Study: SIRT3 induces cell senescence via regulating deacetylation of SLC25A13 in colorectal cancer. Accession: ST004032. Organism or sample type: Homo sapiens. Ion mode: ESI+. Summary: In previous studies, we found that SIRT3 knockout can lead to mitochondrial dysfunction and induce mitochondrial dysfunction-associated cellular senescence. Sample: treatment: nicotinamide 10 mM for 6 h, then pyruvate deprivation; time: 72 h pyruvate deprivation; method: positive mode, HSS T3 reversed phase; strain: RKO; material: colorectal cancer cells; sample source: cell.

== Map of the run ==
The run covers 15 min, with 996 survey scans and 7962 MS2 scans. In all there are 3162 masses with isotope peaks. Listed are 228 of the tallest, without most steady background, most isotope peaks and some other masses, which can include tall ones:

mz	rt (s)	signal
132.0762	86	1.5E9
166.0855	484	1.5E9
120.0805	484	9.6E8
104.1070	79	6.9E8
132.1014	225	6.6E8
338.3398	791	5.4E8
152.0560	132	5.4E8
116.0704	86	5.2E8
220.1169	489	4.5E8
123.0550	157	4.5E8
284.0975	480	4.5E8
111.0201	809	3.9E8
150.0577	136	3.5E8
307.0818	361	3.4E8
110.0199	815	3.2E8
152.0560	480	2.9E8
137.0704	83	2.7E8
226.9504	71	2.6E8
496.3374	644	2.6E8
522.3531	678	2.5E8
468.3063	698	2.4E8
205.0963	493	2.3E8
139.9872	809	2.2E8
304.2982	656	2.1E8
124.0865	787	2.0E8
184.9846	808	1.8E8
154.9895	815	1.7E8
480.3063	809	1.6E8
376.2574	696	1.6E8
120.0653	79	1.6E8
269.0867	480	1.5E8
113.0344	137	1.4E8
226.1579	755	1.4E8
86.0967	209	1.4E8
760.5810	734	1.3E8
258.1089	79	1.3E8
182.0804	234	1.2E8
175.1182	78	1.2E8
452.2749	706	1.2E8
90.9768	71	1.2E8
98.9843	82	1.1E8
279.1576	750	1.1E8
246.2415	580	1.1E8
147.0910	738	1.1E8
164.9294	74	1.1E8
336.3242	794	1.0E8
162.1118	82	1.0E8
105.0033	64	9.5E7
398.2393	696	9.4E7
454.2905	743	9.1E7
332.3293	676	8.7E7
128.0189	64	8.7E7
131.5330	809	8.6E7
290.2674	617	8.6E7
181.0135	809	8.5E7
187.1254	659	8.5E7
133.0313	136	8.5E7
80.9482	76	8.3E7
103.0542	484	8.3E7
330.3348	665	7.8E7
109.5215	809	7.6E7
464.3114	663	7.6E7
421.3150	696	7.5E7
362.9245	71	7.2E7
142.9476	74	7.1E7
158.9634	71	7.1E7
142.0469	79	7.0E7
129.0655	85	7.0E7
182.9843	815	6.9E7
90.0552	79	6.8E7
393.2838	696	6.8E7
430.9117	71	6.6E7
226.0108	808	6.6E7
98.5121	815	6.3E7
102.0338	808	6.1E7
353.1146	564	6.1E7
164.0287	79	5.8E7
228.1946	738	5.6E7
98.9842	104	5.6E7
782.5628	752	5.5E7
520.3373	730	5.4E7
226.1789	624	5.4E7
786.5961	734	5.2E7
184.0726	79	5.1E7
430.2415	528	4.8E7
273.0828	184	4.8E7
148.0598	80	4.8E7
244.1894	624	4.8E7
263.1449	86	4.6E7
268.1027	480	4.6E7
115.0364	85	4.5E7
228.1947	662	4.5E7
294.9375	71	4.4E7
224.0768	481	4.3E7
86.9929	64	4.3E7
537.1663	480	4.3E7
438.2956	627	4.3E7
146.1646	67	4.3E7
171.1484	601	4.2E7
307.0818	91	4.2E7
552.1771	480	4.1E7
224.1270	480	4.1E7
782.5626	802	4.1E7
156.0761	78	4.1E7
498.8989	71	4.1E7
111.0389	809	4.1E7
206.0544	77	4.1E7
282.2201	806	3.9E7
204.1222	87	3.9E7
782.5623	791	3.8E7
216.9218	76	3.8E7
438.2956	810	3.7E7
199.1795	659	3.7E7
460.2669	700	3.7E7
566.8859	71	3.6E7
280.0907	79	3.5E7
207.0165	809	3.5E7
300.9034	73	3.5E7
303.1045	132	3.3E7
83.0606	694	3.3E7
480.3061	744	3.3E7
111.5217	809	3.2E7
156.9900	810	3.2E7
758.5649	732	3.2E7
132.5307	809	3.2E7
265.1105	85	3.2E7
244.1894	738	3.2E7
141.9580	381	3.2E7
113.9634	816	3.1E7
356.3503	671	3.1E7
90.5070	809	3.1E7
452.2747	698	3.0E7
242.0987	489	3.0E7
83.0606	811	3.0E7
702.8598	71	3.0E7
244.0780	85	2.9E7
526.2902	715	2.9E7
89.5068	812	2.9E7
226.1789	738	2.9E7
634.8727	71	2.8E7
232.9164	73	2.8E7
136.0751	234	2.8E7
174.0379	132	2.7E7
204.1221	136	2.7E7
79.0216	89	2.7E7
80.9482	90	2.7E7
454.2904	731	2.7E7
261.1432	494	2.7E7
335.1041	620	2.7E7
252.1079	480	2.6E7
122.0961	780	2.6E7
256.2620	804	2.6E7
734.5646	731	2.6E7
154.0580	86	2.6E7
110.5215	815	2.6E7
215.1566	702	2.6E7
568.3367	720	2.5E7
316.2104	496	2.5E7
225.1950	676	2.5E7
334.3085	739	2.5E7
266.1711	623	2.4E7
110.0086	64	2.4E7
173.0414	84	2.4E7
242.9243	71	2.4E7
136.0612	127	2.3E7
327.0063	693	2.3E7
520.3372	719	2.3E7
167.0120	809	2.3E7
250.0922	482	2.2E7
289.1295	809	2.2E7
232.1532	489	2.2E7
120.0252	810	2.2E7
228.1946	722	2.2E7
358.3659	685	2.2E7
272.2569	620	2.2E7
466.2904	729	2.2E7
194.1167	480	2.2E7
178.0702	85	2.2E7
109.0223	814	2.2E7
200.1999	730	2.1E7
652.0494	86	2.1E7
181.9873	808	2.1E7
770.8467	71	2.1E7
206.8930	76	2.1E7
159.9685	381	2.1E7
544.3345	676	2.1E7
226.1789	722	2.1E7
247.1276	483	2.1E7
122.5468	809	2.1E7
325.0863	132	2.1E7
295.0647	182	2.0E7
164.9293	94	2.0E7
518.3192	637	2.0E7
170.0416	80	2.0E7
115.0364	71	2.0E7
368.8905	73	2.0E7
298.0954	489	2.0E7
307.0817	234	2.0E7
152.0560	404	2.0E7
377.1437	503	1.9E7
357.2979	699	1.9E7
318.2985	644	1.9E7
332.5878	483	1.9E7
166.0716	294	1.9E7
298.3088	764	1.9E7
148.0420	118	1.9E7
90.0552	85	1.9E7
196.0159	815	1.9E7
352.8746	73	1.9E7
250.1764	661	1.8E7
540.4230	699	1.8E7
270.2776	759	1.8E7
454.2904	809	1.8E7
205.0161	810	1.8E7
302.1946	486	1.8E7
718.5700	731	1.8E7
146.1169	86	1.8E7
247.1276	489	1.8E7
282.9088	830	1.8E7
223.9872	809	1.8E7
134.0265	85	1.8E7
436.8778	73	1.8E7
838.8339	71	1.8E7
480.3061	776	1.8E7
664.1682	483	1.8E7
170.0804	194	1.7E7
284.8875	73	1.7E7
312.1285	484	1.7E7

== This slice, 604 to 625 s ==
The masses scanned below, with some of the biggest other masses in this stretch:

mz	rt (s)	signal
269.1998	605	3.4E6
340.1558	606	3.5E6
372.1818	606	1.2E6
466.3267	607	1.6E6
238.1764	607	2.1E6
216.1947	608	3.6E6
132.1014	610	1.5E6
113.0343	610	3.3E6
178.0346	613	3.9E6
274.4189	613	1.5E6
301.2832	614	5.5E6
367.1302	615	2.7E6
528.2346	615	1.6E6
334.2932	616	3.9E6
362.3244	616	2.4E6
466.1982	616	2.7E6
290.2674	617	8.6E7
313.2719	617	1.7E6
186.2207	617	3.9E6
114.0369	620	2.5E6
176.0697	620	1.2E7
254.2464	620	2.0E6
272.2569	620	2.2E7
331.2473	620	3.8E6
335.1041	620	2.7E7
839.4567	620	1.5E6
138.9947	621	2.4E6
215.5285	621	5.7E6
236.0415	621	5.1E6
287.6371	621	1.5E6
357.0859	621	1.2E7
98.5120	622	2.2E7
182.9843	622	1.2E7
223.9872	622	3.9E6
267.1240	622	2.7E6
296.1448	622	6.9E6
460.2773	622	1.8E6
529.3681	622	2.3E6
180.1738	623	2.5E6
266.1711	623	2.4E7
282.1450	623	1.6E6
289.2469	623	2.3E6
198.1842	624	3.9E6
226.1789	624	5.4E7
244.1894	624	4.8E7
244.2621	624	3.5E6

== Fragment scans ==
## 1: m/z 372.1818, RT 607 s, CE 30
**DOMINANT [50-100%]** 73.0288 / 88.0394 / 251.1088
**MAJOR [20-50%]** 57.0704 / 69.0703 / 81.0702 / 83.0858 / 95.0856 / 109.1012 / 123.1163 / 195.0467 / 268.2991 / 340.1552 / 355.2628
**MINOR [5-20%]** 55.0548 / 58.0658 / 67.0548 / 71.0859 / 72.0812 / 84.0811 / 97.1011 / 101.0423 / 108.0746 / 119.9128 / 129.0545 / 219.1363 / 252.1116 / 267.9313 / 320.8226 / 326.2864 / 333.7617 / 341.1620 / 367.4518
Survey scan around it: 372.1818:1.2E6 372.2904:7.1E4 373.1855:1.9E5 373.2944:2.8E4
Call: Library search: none. No formula scored well. Low-mass fragments fit 129.0545 C6H9O3+, 123.1163 C9H15+, 109.1012 C8H13+, 97.1011 C7H13+, 95.0856 C7H11+, 88.0394 C3H6NO2+, 84.0811 C5H10N+, 83.0858 C6H11+, 81.0702 C6H9+, 73.0288 C3H5O2+, 72.0812 C4H10N+, 71.0859 C5H11+, 69.0703 C5H9+, 57.0704 C4H9+.

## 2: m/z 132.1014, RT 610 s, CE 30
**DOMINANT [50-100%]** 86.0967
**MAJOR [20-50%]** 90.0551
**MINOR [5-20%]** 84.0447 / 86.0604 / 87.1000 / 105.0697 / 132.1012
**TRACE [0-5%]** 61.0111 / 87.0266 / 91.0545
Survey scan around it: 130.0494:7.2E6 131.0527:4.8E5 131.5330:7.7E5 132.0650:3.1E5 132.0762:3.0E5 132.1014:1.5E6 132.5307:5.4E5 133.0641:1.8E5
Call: Tentatively Leucine, CC(C)CC(N)C(=O)O or a related isomer (C6H13NO2, [M+H]+). (p = 0.64) Likely class: Carboxylic acids and derivatives. The spectrum may be mixed.
Peaks: 132.1012 precursor | 90.0551 C3H8NO2+ (C3H6 lost) | 86.0967 C5H12N+ (CH2O2 lost) | 86.0604 C4H8NO+ (C2H6O lost) | 84.0447 C4H6NO+

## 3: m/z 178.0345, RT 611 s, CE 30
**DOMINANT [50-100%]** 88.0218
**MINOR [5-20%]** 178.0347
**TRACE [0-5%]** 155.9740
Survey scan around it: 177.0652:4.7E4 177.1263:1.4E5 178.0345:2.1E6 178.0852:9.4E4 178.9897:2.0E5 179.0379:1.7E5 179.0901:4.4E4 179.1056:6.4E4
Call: Best ion formula, uncertain: C6H12NOS2+. (p = 0.71).
Peaks: 178.0347 precursor | 88.0218 C3H6NS+ (C3H6OS lost)

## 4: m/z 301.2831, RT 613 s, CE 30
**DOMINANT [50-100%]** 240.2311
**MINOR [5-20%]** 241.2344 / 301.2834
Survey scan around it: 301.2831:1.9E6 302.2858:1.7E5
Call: Likely lauramidopropyl dimethylamine oxide, CCCCCCCCCCCC(=O)NCCC[N+](C)(C)[O-] or a close isomer (C17H36N2O2, [M+H]+). (p = 0.76). Likely class: Fatty Acyls.
Peaks: 301.2834 precursor | 240.2311 C15H30NO+ (C2H7NO lost)

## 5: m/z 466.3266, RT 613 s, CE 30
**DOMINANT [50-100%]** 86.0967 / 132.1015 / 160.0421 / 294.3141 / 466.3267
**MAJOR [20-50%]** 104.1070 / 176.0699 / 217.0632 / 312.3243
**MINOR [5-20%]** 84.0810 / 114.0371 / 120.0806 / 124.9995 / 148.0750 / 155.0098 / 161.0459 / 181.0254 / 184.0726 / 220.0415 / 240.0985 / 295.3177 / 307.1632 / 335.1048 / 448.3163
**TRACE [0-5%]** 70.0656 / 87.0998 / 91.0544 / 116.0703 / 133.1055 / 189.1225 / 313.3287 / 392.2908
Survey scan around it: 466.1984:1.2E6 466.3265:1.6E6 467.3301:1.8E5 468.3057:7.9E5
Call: Best ion formula, uncertain: C23H49NO6P+. (p = 0.86). Likely class: Glycerophospholipids.
Peaks: 466.3267 precursor | 392.2908 C20H43NO4P+ (C3H6O2 lost) | 294.3141 C20H40N+ (C3H9O6P lost) | 240.0985 C8H19NO5P+ | 184.0726 C5H15NO4P+ | 181.0254 C5H10O5P+ | 176.0699 C10H10NO2+ | 155.0098 C3H8O5P+ | 148.0750 C9H10NO+ | 132.1015 C6H14NO2+ | 124.9995 C2H6O4P+ | 120.0806 C8H10N+ | 116.0703 C5H10NO2+ | 104.1070 C5H14NO+ | 86.0967 C5H12N+ | 84.0810 C5H10N+ | 70.0656 C4H8N+

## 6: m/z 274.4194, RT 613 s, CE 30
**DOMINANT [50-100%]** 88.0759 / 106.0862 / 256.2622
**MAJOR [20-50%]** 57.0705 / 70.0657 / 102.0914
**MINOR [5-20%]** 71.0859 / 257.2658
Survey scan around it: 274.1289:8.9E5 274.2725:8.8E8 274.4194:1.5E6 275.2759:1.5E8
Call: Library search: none. No formula scored well. Low-mass fragments fit 71.0859 C5H11+. The spectrum may be mixed.

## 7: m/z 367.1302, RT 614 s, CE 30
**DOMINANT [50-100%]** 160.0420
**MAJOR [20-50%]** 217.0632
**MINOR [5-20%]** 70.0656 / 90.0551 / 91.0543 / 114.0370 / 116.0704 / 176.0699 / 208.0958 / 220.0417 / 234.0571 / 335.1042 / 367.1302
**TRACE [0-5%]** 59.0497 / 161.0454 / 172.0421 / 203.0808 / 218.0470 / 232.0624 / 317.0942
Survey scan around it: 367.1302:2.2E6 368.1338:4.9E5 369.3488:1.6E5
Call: [M+H]+ of C17H22N2O5S, probably COC(=O)C(NC(=O)Cc1ccccc1)C1NC(C(=O)O)C(C)(C)S1. (p = 0.72). Likely class: Carboxylic acids and derivatives.
Peaks: 367.1302 precursor | 234.0571 C12H12NO2S+ (C5H11NO3 lost) | 220.0417 C11H10NO2S+ (C6H13NO3 lost) | 217.0632 C8H13N2O3S+ (C9H10O2 lost) | 208.0958 C11H14NO3+ from *C(NC(=O)Cc1ccccc1)C(=O)OC | 203.0808 C11H11N2O2+ (C6H12O3S lost) | 176.0699 C10H10NO2+ (C7H13NO3S lost) | 160.0420 C6H10NO2S+ from *C1NC(C(=O)O)C(C)(C)S1 | 116.0704 C5H10NO2+ | 114.0370 C5H8NS+ | 91.0543 C7H7+ benzyl/tropylium | 90.0551 C3H8NO2+ | 70.0656 C4H8N+ | 59.0497 C3H7O+
Possible structures for C17H22N2O5S [M+H]+ (probability): COC(=O)C(NC(=O)Cc1ccccc1)C1NC(C(=O)O)C(C)(C)S1 (72%) | none of these (28%)

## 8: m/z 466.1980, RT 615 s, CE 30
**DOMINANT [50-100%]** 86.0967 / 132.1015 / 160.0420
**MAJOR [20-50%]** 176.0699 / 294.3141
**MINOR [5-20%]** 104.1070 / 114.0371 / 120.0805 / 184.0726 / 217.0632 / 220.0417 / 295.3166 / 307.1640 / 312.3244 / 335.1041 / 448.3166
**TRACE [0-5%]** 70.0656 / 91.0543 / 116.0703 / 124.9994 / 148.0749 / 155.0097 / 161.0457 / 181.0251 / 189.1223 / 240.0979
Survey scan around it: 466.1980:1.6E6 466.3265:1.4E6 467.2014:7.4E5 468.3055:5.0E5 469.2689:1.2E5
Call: Best ion formula, uncertain: C22H32N3O6S+. (p = 0.53).
Peaks: 307.1640 C16H23N2O4+ (C6H9NO2S lost) | 220.0417 C11H10NO2S+ | 181.0251 C7H5N2O4+ | 176.0699 C10H10NO2+ | 160.0420 C6H10NO2S+ | 148.0749 C9H10NO+ | 132.1015 C6H14NO2+ | 120.0805 C8H10N+ | 116.0703 C5H10NO2+ | 114.0371 C5H8NS+ | 104.1070 C5H14NO+ | 86.0967 C5H12N+ | 70.0656 C4H8N+
Possible structures for C22H31N3O6S [M+H]+ (probability): CCC(C)C(NC(=O)C(NC(=O)Cc1ccccc1)C1NC(C(=O)O)C(C)(C)S1)C(=O)O (in silico) (8%) | CC1(C)SC(C(NC(=O)Cc2ccccc2)C(=O)NCCCCCC(=O)O)NC1C(=O)O (6%) | none of these (86%)

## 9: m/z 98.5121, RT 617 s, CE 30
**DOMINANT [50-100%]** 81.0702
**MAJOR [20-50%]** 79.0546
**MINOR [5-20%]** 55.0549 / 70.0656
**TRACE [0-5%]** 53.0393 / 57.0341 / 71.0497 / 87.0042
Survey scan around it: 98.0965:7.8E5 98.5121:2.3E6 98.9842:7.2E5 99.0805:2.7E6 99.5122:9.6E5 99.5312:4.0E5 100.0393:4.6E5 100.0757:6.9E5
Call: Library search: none. No formula scored well. The spectrum may be mixed.

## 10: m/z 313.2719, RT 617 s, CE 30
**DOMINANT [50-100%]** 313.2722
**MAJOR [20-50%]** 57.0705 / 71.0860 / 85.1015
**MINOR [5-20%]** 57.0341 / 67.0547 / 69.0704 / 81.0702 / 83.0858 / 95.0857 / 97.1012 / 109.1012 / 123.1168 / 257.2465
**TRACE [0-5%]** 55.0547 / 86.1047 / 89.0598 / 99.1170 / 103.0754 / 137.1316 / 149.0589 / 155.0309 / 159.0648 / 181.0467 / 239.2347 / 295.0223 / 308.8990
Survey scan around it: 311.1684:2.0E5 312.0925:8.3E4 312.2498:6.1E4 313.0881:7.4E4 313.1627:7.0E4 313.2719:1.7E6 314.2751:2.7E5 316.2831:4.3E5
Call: Probably MG 16:0, C19H38O4, as [M+H-H2O]+. (p = 0.74).
Peaks: 313.2722 precursor | 257.2465 C16H33O2+ (C3H4O lost) | 137.1316 C10H17+ (C9H20O3 lost) | 123.1168 C9H15+ (C10H22O3 lost) | 109.1012 C8H13+ | 103.0754 C5H11O2+ | 99.1170 C7H15+ | 97.1012 C7H13+ | 95.0857 C7H11+ | 85.1015 C6H13+ | 83.0858 C6H11+ | 81.0702 C6H9+ | 71.0860 C5H11+ | 69.0704 C5H9+ | 67.0547 C5H7+ | 57.0705 C4H9+ | 57.0341 C3H5O+ | 55.0547 C4H7+

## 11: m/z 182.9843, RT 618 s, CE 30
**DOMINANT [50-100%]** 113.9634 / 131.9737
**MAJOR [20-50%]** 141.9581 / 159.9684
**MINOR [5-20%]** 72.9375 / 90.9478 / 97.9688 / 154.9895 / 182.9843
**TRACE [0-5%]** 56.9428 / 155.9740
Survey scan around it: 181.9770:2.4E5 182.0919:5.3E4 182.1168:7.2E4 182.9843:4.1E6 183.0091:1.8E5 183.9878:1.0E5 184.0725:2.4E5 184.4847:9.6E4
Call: Reads as inorganic or metal-containing ion. (p = 0.80)

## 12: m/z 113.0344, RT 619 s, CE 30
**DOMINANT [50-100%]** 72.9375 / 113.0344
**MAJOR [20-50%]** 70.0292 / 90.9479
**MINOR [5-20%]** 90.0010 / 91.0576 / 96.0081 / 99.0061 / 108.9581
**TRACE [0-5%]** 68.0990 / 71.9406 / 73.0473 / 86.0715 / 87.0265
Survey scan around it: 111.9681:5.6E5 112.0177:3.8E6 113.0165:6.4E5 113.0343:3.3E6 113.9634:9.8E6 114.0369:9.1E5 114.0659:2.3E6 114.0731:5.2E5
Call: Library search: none. No formula scored well. Precursor loses NH3 to 96.0081, HNCO to 70.0292. Low-mass fragments fit 96.0081 C4H2NO2+, 70.0292 C3H4NO+.

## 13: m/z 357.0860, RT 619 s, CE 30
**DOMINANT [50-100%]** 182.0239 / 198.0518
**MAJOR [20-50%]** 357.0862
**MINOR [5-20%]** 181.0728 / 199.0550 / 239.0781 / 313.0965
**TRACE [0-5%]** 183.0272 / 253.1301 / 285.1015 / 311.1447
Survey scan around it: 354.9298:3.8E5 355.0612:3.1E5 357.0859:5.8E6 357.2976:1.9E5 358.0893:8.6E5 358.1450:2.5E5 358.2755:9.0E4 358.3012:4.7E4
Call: Likely Penicillin G, CC1(C)SC2C(NC(=O)Cc3ccccc3)C(=O)N2C1C(=O)O or a close isomer (C16H18N2O4S, [M+Na]+). (p = 0.89). Likely class: Peptidomimetics.
Peaks: 357.0862 precursor | 239.0781 C12H12N2NaO2+ (C4H6O2S lost) | 198.0518 C10H9NNaO2+ (C6H9NO2S lost) | 181.0728 C10H10N2Na+ (C6H8O4S lost)

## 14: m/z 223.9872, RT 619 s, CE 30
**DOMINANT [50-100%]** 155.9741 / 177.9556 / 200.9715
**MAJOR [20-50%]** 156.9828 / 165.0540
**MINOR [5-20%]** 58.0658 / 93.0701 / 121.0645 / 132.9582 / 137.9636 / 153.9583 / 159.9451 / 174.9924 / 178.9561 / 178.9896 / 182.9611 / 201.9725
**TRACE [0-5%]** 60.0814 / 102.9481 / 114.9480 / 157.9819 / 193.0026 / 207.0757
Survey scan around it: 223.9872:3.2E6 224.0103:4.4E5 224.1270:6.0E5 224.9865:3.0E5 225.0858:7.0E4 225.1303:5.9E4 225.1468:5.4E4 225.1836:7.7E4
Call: Reads as inorganic or metal-containing ion. (p = 0.80)

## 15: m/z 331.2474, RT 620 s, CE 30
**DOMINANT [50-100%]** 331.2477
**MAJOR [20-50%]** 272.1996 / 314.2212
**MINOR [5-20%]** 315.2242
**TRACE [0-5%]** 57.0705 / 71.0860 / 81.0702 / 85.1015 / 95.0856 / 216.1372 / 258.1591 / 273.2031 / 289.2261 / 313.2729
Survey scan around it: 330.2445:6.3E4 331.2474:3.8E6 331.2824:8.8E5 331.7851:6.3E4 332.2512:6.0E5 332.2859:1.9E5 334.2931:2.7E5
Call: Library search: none. Tentative formulas, best first: C19H31N4O+ 0.88. The first would be C19H30N4O as [M+H]+. Under C19H31N4O+: peaks explained: 314.2212 C19H28N3O+, 289.2261 C18H29N2O+, 216.1372 C14H18NO+, 95.0856 C7H11+, 85.1015 C6H13+, 71.0860 C5H11+, 57.0705 C4H9+. Precursor loses NH3 to 314.2212.

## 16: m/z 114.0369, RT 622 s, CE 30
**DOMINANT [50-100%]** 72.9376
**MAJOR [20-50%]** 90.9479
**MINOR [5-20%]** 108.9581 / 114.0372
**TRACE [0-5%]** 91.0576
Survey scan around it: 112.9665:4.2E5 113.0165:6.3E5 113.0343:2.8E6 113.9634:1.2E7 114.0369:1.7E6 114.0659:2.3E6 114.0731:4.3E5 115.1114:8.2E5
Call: Best ion formula, uncertain: C5H8NS+. Much of the strong signal is not assigned to this ion. The spectrum may be mixed.

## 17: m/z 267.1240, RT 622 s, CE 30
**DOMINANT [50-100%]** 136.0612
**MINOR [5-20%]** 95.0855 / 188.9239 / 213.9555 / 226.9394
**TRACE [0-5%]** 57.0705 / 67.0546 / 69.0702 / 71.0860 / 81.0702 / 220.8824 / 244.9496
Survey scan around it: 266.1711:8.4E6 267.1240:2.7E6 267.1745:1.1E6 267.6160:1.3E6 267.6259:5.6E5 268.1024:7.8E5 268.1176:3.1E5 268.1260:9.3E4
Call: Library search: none. No formula scored well. Low-mass fragments fit 95.0855 C7H11+. The spectrum may be mixed.

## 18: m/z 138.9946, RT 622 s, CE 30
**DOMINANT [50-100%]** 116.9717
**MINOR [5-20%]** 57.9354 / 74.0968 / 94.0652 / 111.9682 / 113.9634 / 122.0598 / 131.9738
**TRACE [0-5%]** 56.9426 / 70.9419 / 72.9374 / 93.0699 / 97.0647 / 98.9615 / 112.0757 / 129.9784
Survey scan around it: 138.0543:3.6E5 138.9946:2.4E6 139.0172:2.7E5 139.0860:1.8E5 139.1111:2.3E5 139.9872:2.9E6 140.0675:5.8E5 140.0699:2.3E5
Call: Reads as inorganic or metal-containing ion. (p = 0.80)

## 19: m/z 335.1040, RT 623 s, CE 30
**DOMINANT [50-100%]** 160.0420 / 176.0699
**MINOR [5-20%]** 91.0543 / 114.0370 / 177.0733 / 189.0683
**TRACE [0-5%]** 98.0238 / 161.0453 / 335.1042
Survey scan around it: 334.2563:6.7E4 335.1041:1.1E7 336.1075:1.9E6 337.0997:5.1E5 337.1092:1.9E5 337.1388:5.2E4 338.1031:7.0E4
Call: Comes out with scan 13, and together they fit one molecule, C16H18N2O4S, as [M+Na]+ there and [M+H]+ here. Level 2: Penicillin G | C16H18N2O4S | [M+H]+ | CC1(C)SC2C(NC(=O)Cc3ccccc3)C(=O)N2C1C(=O)O Isomers are not excluded. Compound class: Organic acids and derivatives > Carboxylic acids and derivatives.
Peaks: 335.1042 precursor | 189.0683 C7H13N2O2S+ (C9H6O2 lost) | 176.0699 C10H10NO2+ (C6H9NO2S lost) | 160.0420 C6H10NO2S+ (C10H9NO2 lost) | 114.0370 C5H8NS+

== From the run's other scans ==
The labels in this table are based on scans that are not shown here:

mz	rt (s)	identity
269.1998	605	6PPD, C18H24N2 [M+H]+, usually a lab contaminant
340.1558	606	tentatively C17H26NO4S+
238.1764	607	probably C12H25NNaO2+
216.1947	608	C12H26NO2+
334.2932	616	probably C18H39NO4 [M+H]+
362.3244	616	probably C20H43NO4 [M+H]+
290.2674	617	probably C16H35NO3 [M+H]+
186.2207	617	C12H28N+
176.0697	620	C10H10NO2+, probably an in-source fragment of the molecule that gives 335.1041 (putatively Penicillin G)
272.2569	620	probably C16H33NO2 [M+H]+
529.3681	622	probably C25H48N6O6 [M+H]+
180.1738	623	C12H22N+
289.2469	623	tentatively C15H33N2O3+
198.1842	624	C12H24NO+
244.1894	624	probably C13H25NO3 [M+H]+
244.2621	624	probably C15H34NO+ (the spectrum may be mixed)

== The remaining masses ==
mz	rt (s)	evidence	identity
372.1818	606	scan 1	not assigned
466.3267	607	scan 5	tentatively C23H49NO6P+
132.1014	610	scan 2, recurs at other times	tentatively Leucine or an isomer, C6H13NO2 [M+H]+ (the spectrum may be mixed) (perhaps background, or a peak's tail)
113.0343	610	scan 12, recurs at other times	not assigned (perhaps background, or a peak's tail)
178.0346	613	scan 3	tentatively C6H12NOS2+
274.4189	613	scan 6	not assigned
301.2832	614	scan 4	likely lauramidopropyl dimethylamine oxide or an isomer, C17H36N2O2 [M+H]+, usually a lab contaminant
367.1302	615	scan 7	likely COC(=O)C(NC(=O)Cc1ccccc1)C1NC(C(=O)O)C(C)(C)S1, C17H22N2O5S [M+H]+
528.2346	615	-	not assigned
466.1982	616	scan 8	tentatively C22H32N3O6S+
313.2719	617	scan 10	likely MG 16:0, C19H38O4 [M+H-H2O]+
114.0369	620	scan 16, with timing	C5H8NS+, probably an in-source fragment of the molecule that gives 335.1041 (putatively Penicillin G)
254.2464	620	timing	probably [M+H-H2O]+ of the molecule that gives 272.2569 (C16H33NO2)
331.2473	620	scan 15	not assigned
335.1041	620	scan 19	putatively Penicillin G, C16H18N2O4S [M+H]+
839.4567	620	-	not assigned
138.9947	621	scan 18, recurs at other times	probably an inorganic or metal-containing ion (perhaps background, or a peak's tail)
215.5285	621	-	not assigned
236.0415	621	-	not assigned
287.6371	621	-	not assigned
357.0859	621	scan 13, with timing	probably [M+Na]+ of the molecule that gives 335.1041 (putatively Penicillin G)
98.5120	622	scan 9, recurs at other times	not assigned (perhaps background, or a peak's tail)
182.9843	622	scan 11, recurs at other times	probably an inorganic or metal-containing ion (perhaps background, or a peak's tail)
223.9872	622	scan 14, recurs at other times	probably an inorganic or metal-containing ion (perhaps background, or a peak's tail)
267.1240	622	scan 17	not assigned
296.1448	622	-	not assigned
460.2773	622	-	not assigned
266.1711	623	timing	probably [M+Na]+ of the molecule that gives 244.1894 (C13H25NO3)
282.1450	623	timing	probably [M+K]+ of the molecule that gives 244.1894 (C13H25NO3)
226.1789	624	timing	probably [M+H-H2O]+ of the molecule that gives 244.1894 (C13H25NO3)

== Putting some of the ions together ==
- At 620 s, 4 masses probably come from one molecule, putatively Penicillin G (C16H18N2O4S): 335.1041 [M+H]+, 357.0859 [M+Na]+, 114.0369 fragment and 176.0697 fragment.
- At 620 s, 2 masses probably come from one molecule, C16H33NO2: 272.2569 [M+H]+ and 254.2464 [M+H-H2O]+.
- At 624 s, 4 masses probably come from one molecule, C13H25NO3: 244.1894 [M+H]+, 266.1711 [M+Na]+, 282.1450 [M+K]+ and 226.1789 [M+H-H2O]+.